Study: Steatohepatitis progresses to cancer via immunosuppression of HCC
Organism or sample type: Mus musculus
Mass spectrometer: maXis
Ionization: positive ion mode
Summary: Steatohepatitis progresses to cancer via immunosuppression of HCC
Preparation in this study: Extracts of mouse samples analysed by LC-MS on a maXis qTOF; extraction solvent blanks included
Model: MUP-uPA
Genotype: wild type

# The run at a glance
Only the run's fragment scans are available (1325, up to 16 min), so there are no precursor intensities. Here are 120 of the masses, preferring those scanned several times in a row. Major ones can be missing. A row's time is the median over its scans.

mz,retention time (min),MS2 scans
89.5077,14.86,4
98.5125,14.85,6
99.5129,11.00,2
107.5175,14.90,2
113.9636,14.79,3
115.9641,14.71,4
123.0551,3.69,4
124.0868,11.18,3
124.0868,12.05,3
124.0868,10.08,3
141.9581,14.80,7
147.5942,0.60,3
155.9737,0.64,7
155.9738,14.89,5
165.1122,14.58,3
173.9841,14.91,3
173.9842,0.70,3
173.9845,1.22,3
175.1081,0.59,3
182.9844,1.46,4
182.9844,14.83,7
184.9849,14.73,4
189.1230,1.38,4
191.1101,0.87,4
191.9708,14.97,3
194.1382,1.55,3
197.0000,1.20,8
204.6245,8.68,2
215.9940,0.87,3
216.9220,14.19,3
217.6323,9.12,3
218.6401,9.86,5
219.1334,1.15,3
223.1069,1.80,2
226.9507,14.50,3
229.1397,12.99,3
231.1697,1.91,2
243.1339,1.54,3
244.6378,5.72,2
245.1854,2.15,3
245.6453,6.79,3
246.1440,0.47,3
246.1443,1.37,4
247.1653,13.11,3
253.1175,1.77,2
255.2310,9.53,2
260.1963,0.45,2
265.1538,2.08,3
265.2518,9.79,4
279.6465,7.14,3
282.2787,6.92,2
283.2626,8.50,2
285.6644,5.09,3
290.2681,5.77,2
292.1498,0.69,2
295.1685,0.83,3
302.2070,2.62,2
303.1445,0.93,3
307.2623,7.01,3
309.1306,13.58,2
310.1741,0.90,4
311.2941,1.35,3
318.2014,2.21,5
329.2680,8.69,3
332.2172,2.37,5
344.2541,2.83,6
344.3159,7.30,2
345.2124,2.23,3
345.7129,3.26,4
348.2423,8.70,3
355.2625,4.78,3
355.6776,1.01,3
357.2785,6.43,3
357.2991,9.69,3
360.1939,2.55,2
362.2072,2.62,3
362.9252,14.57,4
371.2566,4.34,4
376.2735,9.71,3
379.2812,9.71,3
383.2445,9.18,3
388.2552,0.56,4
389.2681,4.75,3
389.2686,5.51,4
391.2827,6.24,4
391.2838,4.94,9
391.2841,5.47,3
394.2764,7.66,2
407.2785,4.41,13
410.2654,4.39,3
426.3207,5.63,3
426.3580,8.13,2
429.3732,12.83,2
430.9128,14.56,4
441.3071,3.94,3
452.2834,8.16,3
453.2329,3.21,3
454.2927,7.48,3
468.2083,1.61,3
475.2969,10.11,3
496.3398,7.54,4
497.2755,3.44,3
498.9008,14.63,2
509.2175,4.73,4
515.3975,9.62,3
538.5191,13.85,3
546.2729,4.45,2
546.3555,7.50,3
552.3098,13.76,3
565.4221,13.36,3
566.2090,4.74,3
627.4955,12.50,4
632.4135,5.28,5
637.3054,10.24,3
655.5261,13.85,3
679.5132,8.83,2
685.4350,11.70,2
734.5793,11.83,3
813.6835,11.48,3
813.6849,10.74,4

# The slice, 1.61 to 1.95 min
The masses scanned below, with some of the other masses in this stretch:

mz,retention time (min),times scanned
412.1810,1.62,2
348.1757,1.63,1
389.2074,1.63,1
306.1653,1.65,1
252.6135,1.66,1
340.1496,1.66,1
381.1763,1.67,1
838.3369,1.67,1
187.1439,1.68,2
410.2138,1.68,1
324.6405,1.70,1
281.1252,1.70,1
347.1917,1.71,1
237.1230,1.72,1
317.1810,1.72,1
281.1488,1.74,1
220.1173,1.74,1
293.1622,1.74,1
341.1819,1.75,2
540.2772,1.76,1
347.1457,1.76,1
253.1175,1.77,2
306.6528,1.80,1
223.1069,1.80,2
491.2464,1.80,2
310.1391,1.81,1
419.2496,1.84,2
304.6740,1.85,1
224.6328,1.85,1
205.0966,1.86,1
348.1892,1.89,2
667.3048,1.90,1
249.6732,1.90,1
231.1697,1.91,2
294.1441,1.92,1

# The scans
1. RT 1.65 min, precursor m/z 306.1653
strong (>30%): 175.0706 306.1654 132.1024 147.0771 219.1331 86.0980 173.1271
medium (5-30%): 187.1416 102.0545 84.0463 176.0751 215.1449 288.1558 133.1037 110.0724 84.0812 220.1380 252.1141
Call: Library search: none. No formula scored well. Losses from the precursor: H2O to 288.1558. Fragments with one fitting formula: 132.1024 C6H14NO2+, 102.0545 C4H8NO2+, 84.0812 C5H10N+.

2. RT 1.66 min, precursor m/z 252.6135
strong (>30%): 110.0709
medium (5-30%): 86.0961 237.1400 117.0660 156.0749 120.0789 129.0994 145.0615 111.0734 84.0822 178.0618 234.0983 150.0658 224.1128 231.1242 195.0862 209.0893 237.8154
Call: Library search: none. No formula scored well.

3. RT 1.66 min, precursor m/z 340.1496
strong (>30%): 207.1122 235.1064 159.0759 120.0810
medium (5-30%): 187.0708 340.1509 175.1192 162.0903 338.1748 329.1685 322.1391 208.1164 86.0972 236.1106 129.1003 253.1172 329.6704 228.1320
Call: Ion C15H22N3O6+, likely [M+H]+ of C15H21N3O6; structure open. Confidence 0.98. Class: Polypeptides.
Structure candidates for C15H21N3O6 [M+H]+, most likely first:
- Ser-Phe-Ser, NC(CO)C(=O)NC(Cc1ccccc1)C(=O)NC(CO)C(=O)O: 0.38
- Phe-Ser-Ser, NC(Cc1ccccc1)C(=O)NC(CO)C(=O)NC(CO)C(=O)O: 0.10
- Tyr-Ala-Ser, CC(NC(=O)C(N)Cc1ccc(O)cc1)C(=O)NC(CO)C(=O)O: 0.04
- Ala-Tyr-Ser, CC(N)C(=O)NC(Cc1ccc(O)cc1)C(=O)NC(CO)C(=O)O: 0.03
- something else: 0.45
Peaks:
- 86.0972 = C5H12N+
- 120.0810 = C8H10N+
- 159.0759 = C6H11N2O3+ (C9H11NO3 lost)
- 162.0903 = C10H12NO+ (C5H10N2O5 lost)
- 187.0708 = C7H11N2O4+ (C8H11NO2 lost)
- 207.1122 = C11H15N2O2+ (C4H7NO4 lost)
- 235.1064 = C12H15N2O3+ (C3H7NO3 lost)
- 253.1172 = C12H17N2O4+ (C3H5NO2 lost)
- 322.1391 = C15H20N3O5+ (H2O lost)
- 340.1509 = precursor

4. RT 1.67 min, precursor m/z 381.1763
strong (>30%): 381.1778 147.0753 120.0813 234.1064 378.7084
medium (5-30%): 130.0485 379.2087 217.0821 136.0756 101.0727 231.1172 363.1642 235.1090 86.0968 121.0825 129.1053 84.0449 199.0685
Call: [M+H]+ of C17H24N4O6; a weak lead is Phe-Ser-Gln, NC(=O)CCC(NC(=O)C(CO)NC(=O)C(N)Cc1ccccc1)C(=O)O or something close to it. Confidence 0.61.
Peaks:
- 84.0449 = C4H6NO+
- 86.0968 = C5H12N+
- 120.0813 = C8H10N+
- 136.0756 = C8H10NO+
- 147.0753 = C5H11N2O3+
- 217.0821 = C8H13N2O5+ (C9H12N2O lost)
- 363.1642 = C17H23N4O5+ (H2O lost)
- 381.1778 = precursor

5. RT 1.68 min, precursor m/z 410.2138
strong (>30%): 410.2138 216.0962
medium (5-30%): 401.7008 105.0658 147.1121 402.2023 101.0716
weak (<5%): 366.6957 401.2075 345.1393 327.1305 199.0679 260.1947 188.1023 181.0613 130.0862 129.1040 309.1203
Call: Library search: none. No formula scored well. Fragments with one fitting formula: 147.1121 C6H15N2O2+, 130.0862 C6H12NO2+, 105.0658 C3H9N2O2+, 101.0716 C4H9N2O+.

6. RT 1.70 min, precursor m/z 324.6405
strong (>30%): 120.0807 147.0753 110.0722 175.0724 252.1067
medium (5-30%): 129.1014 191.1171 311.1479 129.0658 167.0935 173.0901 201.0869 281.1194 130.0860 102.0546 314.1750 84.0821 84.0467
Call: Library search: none. No formula scored well. Fragments with one fitting formula: 120.0807 C8H10N+, 102.0546 C4H8NO2+. Possible markers: 120.0807 (phenylalanine immonium).

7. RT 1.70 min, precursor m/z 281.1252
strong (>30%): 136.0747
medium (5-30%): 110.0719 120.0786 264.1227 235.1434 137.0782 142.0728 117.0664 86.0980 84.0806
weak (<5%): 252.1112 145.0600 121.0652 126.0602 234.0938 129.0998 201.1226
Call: Best ion formula, uncertain: C15H18N2NaO2+. Another ion of the same compound would help confirm this. Confidence 0.74.
Peaks:
- 84.0806 = C5H10N+ (C10H8NNaO2 lost)
- 120.0786 = C6H11NNa+ (C9H7NO2 lost)
- 121.0652 = C8H9O+ (C7H9N2NaO lost)
- 136.0747 = C8H10NO+ (C7H8NNaO lost)
- 264.1227 = C15H17N2NaO+•

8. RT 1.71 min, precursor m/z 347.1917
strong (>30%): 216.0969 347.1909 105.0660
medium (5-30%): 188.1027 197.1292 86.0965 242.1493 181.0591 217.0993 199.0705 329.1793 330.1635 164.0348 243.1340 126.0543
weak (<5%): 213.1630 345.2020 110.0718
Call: Ion C14H27N4O6+, likely [M+H]+ of C14H26N4O6; structure open. Confidence 0.96. Class: Carboxylic acids and derivatives.
Peaks:
- 86.0965 = C5H12N+
- 105.0660 = C3H9N2O2+
- 110.0718 = C5H8N3+
- 126.0543 = C6H8NO2+
- 164.0348 = C8H6NO3+
- 188.1027 = C7H14N3O3+ (C7H13NO3 lost)
- 197.1292 = C10H17N2O2+ (C4H10N2O4 lost)
- 199.0705 = C8H11N2O4+ (C6H16N2O2 lost)
- 216.0969 = C8H14N3O4+ (C6H13NO2 lost)
- 242.1493 = C11H20N3O3+ (C3H7NO3 lost)
- 243.1340 = C11H19N2O4+ (C3H8N2O2 lost)
- 347.1909 = precursor

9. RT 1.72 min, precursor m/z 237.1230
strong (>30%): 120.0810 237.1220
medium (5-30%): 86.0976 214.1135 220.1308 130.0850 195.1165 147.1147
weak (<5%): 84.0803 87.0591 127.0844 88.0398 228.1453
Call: Ion C12H17N2O3+, likely [M+H]+ of C12H16N2O3; structure open. Confidence 0.90. Class: Carboxylic acids and derivatives.
Peaks:
- 84.0803 = C5H10N+ (C7H7NO3 lost)
- 88.0398 = C3H6NO2+ (C9H11NO lost)
- 120.0810 = C8H10N+ (C4H7NO3 lost)
- 237.1220 = precursor

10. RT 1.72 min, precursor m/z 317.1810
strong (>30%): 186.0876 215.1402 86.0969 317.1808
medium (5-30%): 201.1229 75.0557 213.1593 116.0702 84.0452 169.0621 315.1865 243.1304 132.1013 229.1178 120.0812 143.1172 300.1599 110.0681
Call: Ion C13H25N4O5+, likely [M+H]+ of C13H24N4O5; structure open. This scan alone may not settle the call. Confidence 0.89.
Peaks:
- 75.0557 = C2H7N2O+
- 84.0452 = C4H6NO+
- 86.0969 = C5H12N+
- 116.0702 = C5H10NO2+
- 120.0812 = C8H10N+ (C5H15N3O5 lost)
- 132.1013 = C6H14NO2+ (C7H11N3O3 lost)
- 143.1172 = C7H15N2O+ (C6H10N2O4 lost)
- 186.0876 = C7H12N3O3+ (C6H13NO2 lost)
- 201.1229 = C9H17N2O3+ (C4H8N2O2 lost)
- 213.1593 = C11H21N2O2+ (C2H4N2O3 lost)
- 229.1178 = C10H17N2O4+ (C3H8N2O lost)
- 317.1808 = precursor

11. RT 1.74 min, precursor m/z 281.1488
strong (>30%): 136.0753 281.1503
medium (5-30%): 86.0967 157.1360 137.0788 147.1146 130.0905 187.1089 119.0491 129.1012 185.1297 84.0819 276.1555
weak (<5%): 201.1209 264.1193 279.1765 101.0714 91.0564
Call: Likely Tyrosyl-Valine, CC(C)C(NC(=O)C(N)Cc1ccc(O)cc1)C(=O)O or a close isomer (C14H20N2O4, [M+H]+). Confidence 0.81. Class: Carboxylic acids and derivatives. This scan alone may not settle the call.
Structure candidates for C14H20N2O4 [M+H]+, most likely first:
- Tyrosyl-Valine, CC(C)C(NC(=O)C(N)Cc1ccc(O)cc1)C(=O)O: 0.39
- CCCC(NC(=O)C(N)Cc1ccc(O)cc1)C(=O)O (in silico): 0.04
- something else: 0.57
Peaks:
- 86.0967 = C5H12N+ (C9H9NO4 lost)
- 101.0714 = C4H9N2O+ (C10H12O3 lost)
- 119.0491 = C8H7O+ (C6H14N2O3 lost)
- 129.1012 = C6H13N2O+ (C8H8O3 lost)
- 136.0753 = C8H10NO+ (C6H11NO3 lost)
- 281.1503 = precursor

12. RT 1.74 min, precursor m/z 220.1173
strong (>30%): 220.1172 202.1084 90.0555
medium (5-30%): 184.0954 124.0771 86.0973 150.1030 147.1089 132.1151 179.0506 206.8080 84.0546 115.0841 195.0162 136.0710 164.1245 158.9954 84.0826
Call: The ion is C9H18NO5+.

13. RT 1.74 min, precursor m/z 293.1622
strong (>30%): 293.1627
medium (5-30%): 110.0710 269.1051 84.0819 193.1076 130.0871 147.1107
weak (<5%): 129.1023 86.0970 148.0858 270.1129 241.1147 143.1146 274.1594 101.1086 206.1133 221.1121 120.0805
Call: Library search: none. No formula scored well. Fragments with one fitting formula: 129.1023 C6H13N2O+, 120.0805 C8H10N+, 110.0710 C5H8N3+, 86.0970 C5H12N+. Possible markers: 110.0710 (histidine immonium), 86.0970 (leucine or isoleucine immonium).

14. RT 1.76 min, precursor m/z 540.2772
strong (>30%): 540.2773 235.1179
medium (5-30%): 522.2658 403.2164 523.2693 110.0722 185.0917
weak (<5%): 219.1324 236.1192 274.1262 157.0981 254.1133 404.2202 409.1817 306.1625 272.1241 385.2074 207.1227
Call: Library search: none. No formula scored well. Losses from the precursor: H2O to 522.2658.

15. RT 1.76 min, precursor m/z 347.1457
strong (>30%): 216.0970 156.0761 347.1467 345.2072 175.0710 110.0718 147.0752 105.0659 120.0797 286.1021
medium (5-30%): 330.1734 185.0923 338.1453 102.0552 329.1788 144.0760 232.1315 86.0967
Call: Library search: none. No formula scored well. Losses from the precursor: C6H10O5 to 185.0923. Fragments with one fitting formula: 156.0761 C6H10N3O2+, 144.0760 C5H10N3O2+, 120.0797 C8H10N+, 105.0659 C3H9N2O2+, 102.0552 C4H8NO2+, 86.0967 C5H12N+. Possible markers: 120.0797 (phenylalanine immonium), 86.0967 (leucine or isoleucine immonium).

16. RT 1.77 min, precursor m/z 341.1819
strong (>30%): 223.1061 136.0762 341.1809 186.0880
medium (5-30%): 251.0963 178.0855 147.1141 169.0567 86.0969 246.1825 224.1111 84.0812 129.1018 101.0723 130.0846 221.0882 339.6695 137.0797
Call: Best ion formula, uncertain: C15H25N4O5+. This spectrum alone may not be enough to confirm it. Confidence 0.61.
Structure candidates for C15H24N4O5 [M+H]+, most likely first:
- Pro-Gln-Pro, NC(=O)CCC(NC(=O)C1CCCN1)C(=O)N1CCCC1C(=O)O: 0.29
- something else: 0.71
Peaks:
- 84.0812 = C5H10N+
- 86.0969 = C5H12N+
- 129.1018 = C6H13N2O+
- 136.0762 = C8H10NO+
- 178.0855 = C10H12NO2+ (C5H13N3O3 lost)
- 221.0882 = C6H13N4O5+ (C9H12 lost)
- 246.1825 = C14H22N4+•
- 341.1809 = precursor

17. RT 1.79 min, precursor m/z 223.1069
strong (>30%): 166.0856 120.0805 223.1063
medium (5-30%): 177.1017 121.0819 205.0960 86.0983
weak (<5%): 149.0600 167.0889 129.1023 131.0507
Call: Putatively Glycyl-L-phenylalanine (C11H14N2O3, [M+H]+): NCC(=O)NC(Cc1ccccc1)C(=O)O. Compound class: Organic acids and derivatives / Carboxylic acids and derivatives.
Peaks:
- 120.0805 = C8H10N+ phenylalanine immonium
- 149.0600 = C9H9O2+ (piece *C(Cc1ccccc1)C(=O)O)
- 166.0856 = C9H12NO2+ (piece *NC(Cc1ccccc1)C(=O)O)
- 177.1017 = C10H13N2O+ (CH2O2 lost)
- 205.0960 = C11H13N2O2+ (H2O lost)
- 223.1063 = precursor

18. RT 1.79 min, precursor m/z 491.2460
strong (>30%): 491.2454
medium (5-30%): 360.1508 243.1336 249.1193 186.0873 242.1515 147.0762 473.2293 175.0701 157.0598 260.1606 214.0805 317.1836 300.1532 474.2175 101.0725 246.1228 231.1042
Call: Ion C19H35N6O9+, likely [M+H]+ of C19H34N6O9; structure open. Confidence 0.92. Class: Polypeptides.
Structure candidates for C19H34N6O9 [M+H]+, most likely first:
- CC(C)CC(NC(=O)C(CCC(N)=O)NC(=O)CNC(=O)C(CO)NC(=O)C(N)CO)C(=O)O (in silico): 0.22
- something else: 0.78
Peaks:
- 147.0762 = C5H11N2O3+
- 157.0598 = C6H9N2O3+
- 186.0873 = C7H12N3O3+
- 214.0805 = C6H10N6O3+•
- 246.1228 = C13H16N3O2+
- 249.1193 = C8H17N4O5+
- 260.1606 = C11H22N3O4+
- 360.1508 = C13H22N5O7+ (C6H13NO2 lost)
- 474.2175 = C19H32N5O9+ (NH3 lost)
- 491.2454 = precursor

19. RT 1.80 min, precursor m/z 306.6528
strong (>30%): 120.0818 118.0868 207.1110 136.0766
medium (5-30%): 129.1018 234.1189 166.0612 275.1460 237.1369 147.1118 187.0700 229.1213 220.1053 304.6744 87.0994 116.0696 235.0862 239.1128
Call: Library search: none. No formula scored well.

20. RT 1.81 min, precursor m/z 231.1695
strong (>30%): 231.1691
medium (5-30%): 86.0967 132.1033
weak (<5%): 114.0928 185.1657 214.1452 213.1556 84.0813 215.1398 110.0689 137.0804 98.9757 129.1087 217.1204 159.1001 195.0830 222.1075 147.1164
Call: Ion C11H23N2O3+, likely [M+H]+ of C11H22N2O3; structure open.

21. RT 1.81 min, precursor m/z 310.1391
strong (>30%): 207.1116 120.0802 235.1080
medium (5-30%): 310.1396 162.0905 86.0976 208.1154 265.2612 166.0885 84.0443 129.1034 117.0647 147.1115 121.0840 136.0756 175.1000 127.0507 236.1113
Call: Ion C14H20N3O5+, likely [M+H]+ of C14H19N3O5; structure open. Confidence 0.79.
Structure candidates for C14H19N3O5 [M+H]+, most likely first:
- Ser-Phe-Gly, NC(CO)C(=O)NC(Cc1ccccc1)C(=O)NCC(=O)O: 0.33
- Phe-Ser-Gly, NC(Cc1ccccc1)C(=O)NC(CO)C(=O)NCC(=O)O: 0.13
- something else: 0.54
Peaks:
- 84.0443 = C4H6NO+
- 117.0647 = C4H9N2O2+ (C10H11NO3 lost)
- 120.0802 = C8H10N+ (C6H10N2O5 lost)
- 127.0507 = C5H7N2O2+ (C9H13NO3 lost)
- 136.0756 = C8H10NO+ (C6H10N2O4 lost)
- 162.0905 = C10H12NO+ (C4H8N2O4 lost)
- 207.1116 = C11H15N2O2+ (C3H5NO3 lost)
- 235.1080 = C12H15N2O3+ (C2H5NO2 lost)
- 310.1396 = precursor

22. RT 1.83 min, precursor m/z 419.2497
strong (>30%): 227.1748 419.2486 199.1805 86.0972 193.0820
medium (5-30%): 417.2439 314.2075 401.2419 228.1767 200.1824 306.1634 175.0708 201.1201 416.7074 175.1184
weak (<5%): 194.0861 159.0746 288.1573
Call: Ion C18H35N4O7+, likely [M+H]+ of C18H34N4O7; structure open. Confidence 0.98. Class: Polypeptides.
Peaks:
- 86.0972 = C5H12N+
- 175.0708 = C6H11N2O4+
- 175.1184 = C6H15N4O2+
- 193.0820 = C6H13N2O5+
- 199.1805 = C11H23N2O+
- 227.1748 = C12H23N2O2+ (C6H12N2O5 lost)
- 314.2075 = C15H28N3O4+ (C3H7NO3 lost)
- 419.2486 = precursor

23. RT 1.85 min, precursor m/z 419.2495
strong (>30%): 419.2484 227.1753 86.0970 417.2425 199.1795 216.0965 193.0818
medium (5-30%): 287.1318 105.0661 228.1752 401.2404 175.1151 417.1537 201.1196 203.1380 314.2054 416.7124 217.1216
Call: Ion C18H35N4O7+, likely [M+H]+ of C18H34N4O7; structure open. Confidence 0.95. Class: Polypeptides.
Peaks:
- 86.0970 = C5H12N+
- 105.0661 = C3H9N2O2+
- 193.0818 = C6H13N2O5+
- 199.1795 = C11H23N2O+
- 203.1380 = C9H19N2O3+
- 216.0965 = C8H14N3O4+
- 217.1216 = C14H17O2+
- 227.1753 = C12H23N2O2+ (C6H12N2O5 lost)
- 228.1752 = C16H22N+
- 314.2054 = C15H28N3O4+ (C3H7NO3 lost)
- 401.2404 = C18H33N4O6+ (H2O lost)
- 419.2484 = precursor

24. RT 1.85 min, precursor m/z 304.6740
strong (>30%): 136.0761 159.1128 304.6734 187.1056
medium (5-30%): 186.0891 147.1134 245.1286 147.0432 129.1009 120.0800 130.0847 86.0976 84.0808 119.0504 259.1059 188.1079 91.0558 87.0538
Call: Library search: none. No formula scored well. Fragments with one fitting formula: 84.0808 C5H10N+. Possible markers: 84.0808 (lysine or pipecolate immonium).

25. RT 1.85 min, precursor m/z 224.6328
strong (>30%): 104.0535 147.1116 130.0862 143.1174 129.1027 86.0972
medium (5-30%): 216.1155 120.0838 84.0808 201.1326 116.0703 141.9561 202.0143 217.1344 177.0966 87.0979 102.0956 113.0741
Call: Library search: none. No formula scored well.

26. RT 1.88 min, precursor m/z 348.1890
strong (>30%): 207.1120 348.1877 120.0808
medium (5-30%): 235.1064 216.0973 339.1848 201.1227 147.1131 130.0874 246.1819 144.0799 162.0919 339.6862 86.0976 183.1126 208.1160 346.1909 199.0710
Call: Ion C16H27N3NaO4+, likely [M+Na]+ of C16H27N3O4; structure open. Another ion of the same compound would help confirm this. Confidence 0.77.
Peaks:
- 120.0808 = C8H10N+
- 144.0799 = C10H10N+
- 147.1131 = C6H15N2O2+
- 162.0919 = C10H12NO+ (C6H15N2NaO3 lost)
- 183.1126 = C9H15N2O2+ (C7H12NNaO2 lost)
- 199.0710 = C8H11N2O4+ (C8H16NNa lost)
- 201.1227 = C9H17N2O3+ (C7H10NNaO lost)
- 207.1120 = C11H15N2O2+ (C5H12NNaO2 lost)
- 216.0973 = C8H14N3O4+ (C8H13Na lost)
- 235.1064 = C12H15N2O3+
- 348.1877 = precursor

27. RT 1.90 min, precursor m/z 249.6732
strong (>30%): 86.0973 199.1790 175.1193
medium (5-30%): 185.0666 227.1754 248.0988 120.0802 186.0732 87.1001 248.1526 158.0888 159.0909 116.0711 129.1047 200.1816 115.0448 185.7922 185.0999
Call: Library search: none. No formula scored well.

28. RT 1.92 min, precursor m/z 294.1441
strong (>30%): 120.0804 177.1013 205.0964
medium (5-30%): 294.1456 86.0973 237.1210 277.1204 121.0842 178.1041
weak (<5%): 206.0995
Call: Ion C14H20N3O4+, likely [M+H]+ of C14H19N3O4; structure open. Confidence 0.97. Class: Carboxylic acids and derivatives.
Structure candidates for C14H19N3O4 [M+H]+, most likely first:
- Gly-Phe-Ala, CC(NC(=O)C(Cc1ccccc1)NC(=O)CN)C(=O)O: 0.51
- something else: 0.49
Peaks:
- 86.0973 = C5H12N+
- 120.0804 = C8H10N+ (C6H10N2O4 lost)
- 177.1013 = C10H13N2O+ (C4H7NO3 lost)
- 205.0964 = C11H13N2O2+ (C3H7NO2 lost)
- 294.1456 = precursor

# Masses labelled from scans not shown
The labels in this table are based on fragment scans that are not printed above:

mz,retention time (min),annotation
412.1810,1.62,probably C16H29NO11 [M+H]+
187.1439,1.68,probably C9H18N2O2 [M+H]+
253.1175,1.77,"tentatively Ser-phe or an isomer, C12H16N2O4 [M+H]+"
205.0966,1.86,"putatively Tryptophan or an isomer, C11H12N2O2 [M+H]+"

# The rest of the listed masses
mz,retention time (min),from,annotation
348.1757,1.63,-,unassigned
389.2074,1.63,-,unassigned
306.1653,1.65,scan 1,unassigned
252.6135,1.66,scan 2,unassigned
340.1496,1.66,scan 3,probably C15H21N3O6 [M+H]+
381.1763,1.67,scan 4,"tentatively Phe-Ser-Gln or an isomer, C17H24N4O6 [M+H]+"
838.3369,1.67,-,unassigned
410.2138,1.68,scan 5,unassigned
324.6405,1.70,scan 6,unassigned
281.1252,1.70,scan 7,tentatively C15H18N2NaO2+
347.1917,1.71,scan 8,probably C14H26N4O6 [M+H]+
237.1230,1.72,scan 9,probably C12H16N2O3 [M+H]+
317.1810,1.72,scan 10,probably C13H24N4O5 [M+H]+
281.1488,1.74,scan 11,"likely Tyrosyl-Valine or an isomer, C14H20N2O4 [M+H]+"
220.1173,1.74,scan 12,probably C9H18NO5+
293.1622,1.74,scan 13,unassigned
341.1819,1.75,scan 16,tentatively C15H25N4O5+
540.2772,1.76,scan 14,unassigned
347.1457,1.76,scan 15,unassigned
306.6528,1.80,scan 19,unassigned
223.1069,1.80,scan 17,"putatively Glycyl-L-phenylalanine, C11H14N2O3 [M+H]+"
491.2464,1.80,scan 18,probably C19H34N6O9 [M+H]+
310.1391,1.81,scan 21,probably C14H19N3O5 [M+H]+
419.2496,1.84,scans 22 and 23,probably C18H34N4O7 [M+H]+
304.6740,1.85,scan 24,unassigned
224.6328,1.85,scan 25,unassigned
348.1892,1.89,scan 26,probably C16H27N3O4 [M+Na]+
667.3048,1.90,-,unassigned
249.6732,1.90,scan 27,unassigned
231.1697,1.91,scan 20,probably C11H22N2O3 [M+H]+
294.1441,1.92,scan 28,probably C14H19N3O4 [M+H]+